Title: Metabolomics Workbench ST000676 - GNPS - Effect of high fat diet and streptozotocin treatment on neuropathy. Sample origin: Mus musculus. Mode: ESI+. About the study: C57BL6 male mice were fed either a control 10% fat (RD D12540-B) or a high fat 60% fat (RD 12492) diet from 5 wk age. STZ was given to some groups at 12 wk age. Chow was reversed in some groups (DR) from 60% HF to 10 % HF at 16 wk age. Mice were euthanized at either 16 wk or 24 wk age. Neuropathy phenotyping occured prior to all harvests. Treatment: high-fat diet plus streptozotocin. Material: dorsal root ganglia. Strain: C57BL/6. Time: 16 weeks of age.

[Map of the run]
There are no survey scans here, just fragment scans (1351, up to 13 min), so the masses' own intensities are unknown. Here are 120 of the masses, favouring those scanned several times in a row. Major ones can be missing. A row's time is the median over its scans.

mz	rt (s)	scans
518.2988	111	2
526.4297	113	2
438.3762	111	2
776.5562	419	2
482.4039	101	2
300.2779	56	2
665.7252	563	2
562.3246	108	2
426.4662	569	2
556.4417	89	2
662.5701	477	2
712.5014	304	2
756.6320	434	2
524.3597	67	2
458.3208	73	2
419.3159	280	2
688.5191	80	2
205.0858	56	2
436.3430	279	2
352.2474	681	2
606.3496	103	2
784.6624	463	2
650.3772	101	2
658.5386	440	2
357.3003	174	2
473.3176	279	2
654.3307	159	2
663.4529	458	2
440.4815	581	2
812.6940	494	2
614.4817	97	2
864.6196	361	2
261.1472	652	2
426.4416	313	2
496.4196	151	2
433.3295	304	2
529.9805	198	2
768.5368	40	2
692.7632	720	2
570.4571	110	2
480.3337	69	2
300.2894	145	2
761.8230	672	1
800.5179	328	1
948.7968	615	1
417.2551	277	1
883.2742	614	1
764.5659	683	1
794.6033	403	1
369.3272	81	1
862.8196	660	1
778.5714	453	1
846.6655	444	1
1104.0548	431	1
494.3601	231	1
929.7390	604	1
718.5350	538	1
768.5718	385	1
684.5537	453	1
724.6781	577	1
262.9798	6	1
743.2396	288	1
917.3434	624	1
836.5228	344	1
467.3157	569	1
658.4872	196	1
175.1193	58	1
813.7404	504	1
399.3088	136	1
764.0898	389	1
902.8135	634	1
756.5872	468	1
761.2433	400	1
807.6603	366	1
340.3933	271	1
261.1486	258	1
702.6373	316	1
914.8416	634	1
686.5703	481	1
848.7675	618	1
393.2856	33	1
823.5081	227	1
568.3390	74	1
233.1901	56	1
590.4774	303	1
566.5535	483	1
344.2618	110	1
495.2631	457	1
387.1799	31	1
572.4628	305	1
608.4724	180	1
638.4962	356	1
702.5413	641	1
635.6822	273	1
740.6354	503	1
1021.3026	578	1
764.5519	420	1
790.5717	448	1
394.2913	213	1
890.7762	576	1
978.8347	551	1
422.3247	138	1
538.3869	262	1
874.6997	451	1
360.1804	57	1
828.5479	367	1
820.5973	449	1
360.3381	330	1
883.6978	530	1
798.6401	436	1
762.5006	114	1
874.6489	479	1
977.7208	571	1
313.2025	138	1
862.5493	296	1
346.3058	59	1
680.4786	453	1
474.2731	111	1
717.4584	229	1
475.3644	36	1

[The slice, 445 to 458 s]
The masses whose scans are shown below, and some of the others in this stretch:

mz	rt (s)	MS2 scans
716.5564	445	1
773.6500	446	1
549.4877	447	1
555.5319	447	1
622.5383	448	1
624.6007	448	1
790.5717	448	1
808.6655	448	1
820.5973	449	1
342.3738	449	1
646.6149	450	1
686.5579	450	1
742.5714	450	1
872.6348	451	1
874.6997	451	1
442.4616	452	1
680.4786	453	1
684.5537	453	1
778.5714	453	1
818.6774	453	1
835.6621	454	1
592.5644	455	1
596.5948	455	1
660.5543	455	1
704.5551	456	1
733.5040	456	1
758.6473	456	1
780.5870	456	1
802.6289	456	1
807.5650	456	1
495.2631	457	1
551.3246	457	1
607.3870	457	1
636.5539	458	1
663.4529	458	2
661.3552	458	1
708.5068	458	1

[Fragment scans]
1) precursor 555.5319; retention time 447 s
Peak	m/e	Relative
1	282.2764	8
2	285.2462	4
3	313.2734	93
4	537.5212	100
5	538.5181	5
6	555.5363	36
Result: Composition C35H71O4+; not identified further. (p = 1.00). Class: Glycerolipids.
Peak formulas, by exact mass:
313.2734 = C19H37O3+
537.5212 = C35H69O3+
555.5363 = C35H71O4+ (precursor)

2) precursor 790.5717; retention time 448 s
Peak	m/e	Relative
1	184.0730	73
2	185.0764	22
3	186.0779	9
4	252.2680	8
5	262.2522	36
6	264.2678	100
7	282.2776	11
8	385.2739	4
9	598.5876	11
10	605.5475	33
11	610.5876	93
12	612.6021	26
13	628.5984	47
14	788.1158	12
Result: [M+H]+ of PC O-38:7, C46H80NO7P (rule-based lipid annotation).
Peak formulas, by exact mass:
184.0730 = C5H15NO4P+
252.2680 = C17H34N+
262.2522 = C18H32N+
264.2678 = C18H34N+
282.2776 = C18H36NO+

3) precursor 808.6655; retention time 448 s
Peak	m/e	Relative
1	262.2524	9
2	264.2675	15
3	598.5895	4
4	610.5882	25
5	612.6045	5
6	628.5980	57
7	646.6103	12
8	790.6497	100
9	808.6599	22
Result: Likely formula C48H89NO8 ([M+H]+, ion C48H90NO8+). (p = 0.99). Class: Sphingolipids.
Peak formulas, by exact mass:
262.2524 = C18H32N+
264.2675 = C18H34N+
646.6103 = C42H80NO3+
790.6497 = C48H88NO7+
808.6599 = C48H90NO8+ (precursor)

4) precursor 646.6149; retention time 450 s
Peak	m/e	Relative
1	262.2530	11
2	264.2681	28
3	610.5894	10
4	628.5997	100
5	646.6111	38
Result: Likely formula C42H79NO3 ([M+H]+, ion C42H80NO3+). (p = 0.99).
Peak formulas, by exact mass:
262.2530 = C18H32N+
264.2681 = C18H34N+
610.5894 = C42H76NO+
628.5997 = C42H78NO2+
646.6111 = C42H80NO3+ (precursor)

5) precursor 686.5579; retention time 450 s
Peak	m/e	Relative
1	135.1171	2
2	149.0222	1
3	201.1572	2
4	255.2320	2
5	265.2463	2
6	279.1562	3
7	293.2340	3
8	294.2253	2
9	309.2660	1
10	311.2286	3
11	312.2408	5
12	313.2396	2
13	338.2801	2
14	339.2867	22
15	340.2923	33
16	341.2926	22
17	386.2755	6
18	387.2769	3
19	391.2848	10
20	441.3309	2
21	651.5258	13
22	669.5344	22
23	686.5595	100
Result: Mass differences fit NH3 to 669.5344, H2O + NH3 to 651.5258. Small ions: 135.1171 C10H15+.

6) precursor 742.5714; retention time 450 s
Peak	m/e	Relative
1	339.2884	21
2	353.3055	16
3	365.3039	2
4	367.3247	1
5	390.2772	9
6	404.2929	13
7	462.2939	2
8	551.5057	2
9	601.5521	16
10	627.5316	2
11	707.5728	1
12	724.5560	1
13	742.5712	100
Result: Likely formula C42H80NO7P ([M+H]+, ion C42H81NO7P+). (p = 0.98). Class: Glycerophospholipids.
Peak formulas, by exact mass:
339.2884 = C21H39O3+
353.3055 = C22H41O3+
365.3039 = C23H41O3+
551.5057 = C35H67O4+
601.5521 = C40H73O3+
742.5712 = C42H81NO7P+ (precursor)

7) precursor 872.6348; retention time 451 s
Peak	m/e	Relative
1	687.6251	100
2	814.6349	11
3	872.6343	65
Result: Likely formula C48H90NO10P ([M+H]+, ion C48H91NO10P+). (p = 1.00)

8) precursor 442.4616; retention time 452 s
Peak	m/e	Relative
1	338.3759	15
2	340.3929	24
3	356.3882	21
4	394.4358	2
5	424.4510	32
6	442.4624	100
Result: Composition C28H60NO2+; not identified further. (p = 0.96).
Peak formulas, by exact mass:
338.3759 = C23H48N+
340.3929 = C23H50N+
356.3882 = C23H50NO+
424.4510 = C28H58NO+
442.4624 = C28H60NO2+ (precursor)

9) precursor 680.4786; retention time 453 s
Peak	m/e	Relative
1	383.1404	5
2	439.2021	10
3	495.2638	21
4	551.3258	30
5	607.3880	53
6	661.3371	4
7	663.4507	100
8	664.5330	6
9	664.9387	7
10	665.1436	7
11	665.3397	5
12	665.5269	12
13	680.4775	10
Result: [M+NH4]+ of C42H63O4P, probably Tris(2,4-di-tert-butylphenyl)phosphate, CC(C)(C)c1ccc(OP(=O)(Oc2ccc(C(C)(C)C)cc2C(C)(C)C)Oc2ccc(C(C)(C)C)cc2C(C)(C)C)c(C(C)(C)C)c1. (p = 0.72). Class: Organic phosphoric acids and derivatives.
Peak formulas, by exact mass:
383.1404 = C22H24O4P+
439.2021 = C26H32O4P+
495.2638 = C30H40O4P+
551.3258 = C34H48O4P+
607.3880 = C38H56O4P+
663.4507 = C42H64O4P+
680.4775 = C42H67NO4P+ (precursor)
Chance of each structure for C42H63O4P [M+NH4]+:
Tris(2,4-di-tert-butylphenyl)phosphate, CC(C)(C)c1ccc(OP(=O)(Oc2ccc(C(C)(C)C)cc2C(C)(C)C)Oc2ccc(C(C)(C)C)cc2C(C)(C)C)c(C(C)(C)C)c1: 0.72
tris(3,5-ditert-butylphenyl) phosphate, CC(C)(C)c1cc(OP(=O)(Oc2cc(C(C)(C)C)cc(C(C)(C)C)c2)Oc2cc(C(C)(C)C)cc(C(C)(C)C)c2)cc(C(C)(C)C)c1: 0.04
none of these: 0.24

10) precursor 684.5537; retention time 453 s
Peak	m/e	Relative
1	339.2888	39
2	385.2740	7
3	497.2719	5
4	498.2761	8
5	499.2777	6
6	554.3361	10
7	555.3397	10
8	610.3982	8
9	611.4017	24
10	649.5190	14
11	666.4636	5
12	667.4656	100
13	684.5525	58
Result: Fragments are those of a diacylglycerol. Mass fits DG 18:1_22:6, C43H70O5, as [M+NH4]+.
Peak formulas, by exact mass:
339.2888 = C21H39O3+
385.2740 = C25H37O3+
649.5190 = C43H69O4+
684.5525 = C43H74NO5+ (precursor)

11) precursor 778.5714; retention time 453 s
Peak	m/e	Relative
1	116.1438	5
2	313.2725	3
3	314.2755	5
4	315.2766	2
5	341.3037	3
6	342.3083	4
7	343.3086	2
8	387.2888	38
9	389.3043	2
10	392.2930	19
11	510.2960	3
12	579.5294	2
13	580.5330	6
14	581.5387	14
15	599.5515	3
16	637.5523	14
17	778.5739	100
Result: Likely formula C45H80NO7P ([M+H]+, ion C45H81NO7P+). (p = 0.98). Class: Glycerophospholipids.
Peak formulas, by exact mass:
116.1438 = C7H18N+
313.2725 = C19H37O3+
341.3037 = C21H41O3+
387.2888 = C25H39O3+
389.3043 = C25H41O3+
510.2960 = C27H45NO6P+
580.5330 = C36H70NO4+
778.5739 = C45H81NO7P+ (precursor)

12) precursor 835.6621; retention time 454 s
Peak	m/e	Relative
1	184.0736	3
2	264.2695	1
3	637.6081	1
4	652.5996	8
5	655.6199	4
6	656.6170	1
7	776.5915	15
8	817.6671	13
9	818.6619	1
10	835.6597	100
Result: Lipid SM 42:2;O2 (C47H93N2O6P, [M+Na]+); chains and positions are not fixed. (p = 0.92).
Peak formulas, by exact mass:
264.2695 = C18H34N+
776.5915 = C44H84NNaO6P+
835.6597 = C47H93N2NaO6P+ (precursor)

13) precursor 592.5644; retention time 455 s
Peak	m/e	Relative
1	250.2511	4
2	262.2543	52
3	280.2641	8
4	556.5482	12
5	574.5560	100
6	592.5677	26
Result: Composition C38H74NO3+; not identified further. (p = 1.00).
Peak formulas, by exact mass:
250.2511 = C17H32N+
262.2543 = C18H32N+
280.2641 = C18H34NO+
556.5482 = C38H70NO+
574.5560 = C38H72NO2+
592.5677 = C38H74NO3+ (precursor)

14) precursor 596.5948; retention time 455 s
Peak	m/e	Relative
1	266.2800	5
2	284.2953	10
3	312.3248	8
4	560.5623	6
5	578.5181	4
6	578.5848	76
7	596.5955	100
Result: Lipid Cer 38:0;O2 (C38H77NO3, [M+H]+), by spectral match. Belongs to ceramide.
Peak formulas, by exact mass:
284.2953 = C18H38NO+
312.3248 = C20H42NO+
578.5848 = C38H76NO2+
596.5955 = C38H78NO3+ (precursor)

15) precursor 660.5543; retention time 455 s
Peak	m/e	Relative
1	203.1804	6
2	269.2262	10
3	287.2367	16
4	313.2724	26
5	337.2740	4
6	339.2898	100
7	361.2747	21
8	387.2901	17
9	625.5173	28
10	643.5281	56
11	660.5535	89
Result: diacylglycerol; DG 38:5; C41H70O5; [M+NH4]+. Only the total of carbons and double bonds is known.
Peak formulas, by exact mass:
203.1804 = C15H23+
269.2262 = C20H29+
287.2367 = C20H31O+
313.2724 = C19H37O3+
337.2740 = C21H37O3+
339.2898 = C21H39O3+
361.2747 = C23H37O3+
387.2901 = C25H39O3+
625.5173 = C41H69O4+
643.5281 = C41H71O5+
660.5535 = C41H74NO5+ (precursor)

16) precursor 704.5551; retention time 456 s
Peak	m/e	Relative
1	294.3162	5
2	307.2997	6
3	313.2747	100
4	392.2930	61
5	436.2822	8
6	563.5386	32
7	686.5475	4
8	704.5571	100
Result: Likely formula C39H78NO7P ([M+H]+, ion C39H79NO7P+). (p = 1.00). Class: Glycerophospholipids.
Peak formulas, by exact mass:
294.3162 = C20H40N+
307.2997 = C21H39O+
313.2747 = C19H37O3+
392.2930 = C20H43NO4P+
436.2822 = C21H43NO6P+
563.5386 = C37H71O3+
686.5475 = C39H77NO6P+
704.5571 = C39H79NO7P+ (precursor)

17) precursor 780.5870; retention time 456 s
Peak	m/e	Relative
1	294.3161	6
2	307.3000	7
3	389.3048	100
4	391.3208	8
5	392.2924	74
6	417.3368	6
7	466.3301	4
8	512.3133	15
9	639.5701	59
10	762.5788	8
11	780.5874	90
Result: A weak lead: PE O-40:5, C45H82NO7P, [M+H]+. (p = 0.52).
Peak formulas, by exact mass:
294.3161 = C20H40N+
307.3000 = C21H39O+
389.3048 = C25H41O3+
391.3208 = C25H43O3+
417.3368 = C27H45O3+
466.3301 = C23H49NO6P+
512.3133 = C27H47NO6P+
639.5701 = C43H75O3+
762.5788 = C45H81NO6P+
780.5874 = C45H83NO7P+ (precursor)

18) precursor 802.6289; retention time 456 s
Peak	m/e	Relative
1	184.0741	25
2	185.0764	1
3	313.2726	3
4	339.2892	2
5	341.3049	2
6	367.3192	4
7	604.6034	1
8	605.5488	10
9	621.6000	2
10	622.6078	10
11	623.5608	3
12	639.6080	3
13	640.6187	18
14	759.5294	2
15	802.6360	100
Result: [M+H]+ of PC 37:1, C45H88NO8P (rule-based lipid annotation).
Peak formulas, by exact mass:
184.0741 = C5H15NO4P+
313.2726 = C19H37O3+
339.2892 = C21H39O3+
341.3049 = C21H41O3+
367.3192 = C23H43O3+
604.6034 = C40H78NO2+
605.5488 = C39H73O4+
621.6000 = C44H77O+
623.5608 = C39H75O5+
639.6080 = C44H79O2+
802.6360 = C45H89NO8P+ (precursor)

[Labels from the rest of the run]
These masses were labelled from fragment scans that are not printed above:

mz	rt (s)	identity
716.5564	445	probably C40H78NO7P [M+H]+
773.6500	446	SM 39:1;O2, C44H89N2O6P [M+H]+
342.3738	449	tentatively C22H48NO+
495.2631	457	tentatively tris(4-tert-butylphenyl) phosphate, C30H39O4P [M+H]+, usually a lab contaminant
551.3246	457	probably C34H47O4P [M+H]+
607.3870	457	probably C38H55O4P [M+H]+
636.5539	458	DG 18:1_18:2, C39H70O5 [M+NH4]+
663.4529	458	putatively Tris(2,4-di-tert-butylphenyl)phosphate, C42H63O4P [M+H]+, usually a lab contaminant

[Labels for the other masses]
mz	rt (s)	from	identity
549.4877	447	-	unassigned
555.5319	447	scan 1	C35H71O4+
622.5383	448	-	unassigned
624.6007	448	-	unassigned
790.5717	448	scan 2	PC O-38:7, C46H80NO7P [M+H]+
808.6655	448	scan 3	probably C48H89NO8 [M+H]+
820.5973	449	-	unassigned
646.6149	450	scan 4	probably C42H79NO3 [M+H]+
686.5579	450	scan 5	unassigned
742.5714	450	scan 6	probably C42H80NO7P [M+H]+
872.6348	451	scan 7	probably C48H90NO10P [M+H]+
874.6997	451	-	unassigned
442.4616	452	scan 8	C28H60NO2+
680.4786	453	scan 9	likely Tris(2,4-di-tert-butylphenyl)phosphate, C42H63O4P [M+NH4]+, usually a lab contaminant
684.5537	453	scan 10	DG 18:1_22:6, C43H70O5 [M+NH4]+
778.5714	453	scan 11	probably C45H80NO7P [M+H]+
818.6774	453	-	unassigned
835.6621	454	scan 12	SM 42:2;O2, C47H93N2O6P [M+Na]+
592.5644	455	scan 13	C38H74NO3+
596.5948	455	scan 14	putatively Cer 38:0;O2, C38H77NO3 [M+H]+
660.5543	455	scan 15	DG 38:5, C41H70O5 [M+NH4]+
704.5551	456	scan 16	probably C39H78NO7P [M+H]+
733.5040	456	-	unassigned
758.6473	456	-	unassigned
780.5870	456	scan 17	tentatively PE O-40:5, C45H82NO7P [M+H]+
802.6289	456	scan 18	PC 37:1, C45H88NO8P [M+H]+
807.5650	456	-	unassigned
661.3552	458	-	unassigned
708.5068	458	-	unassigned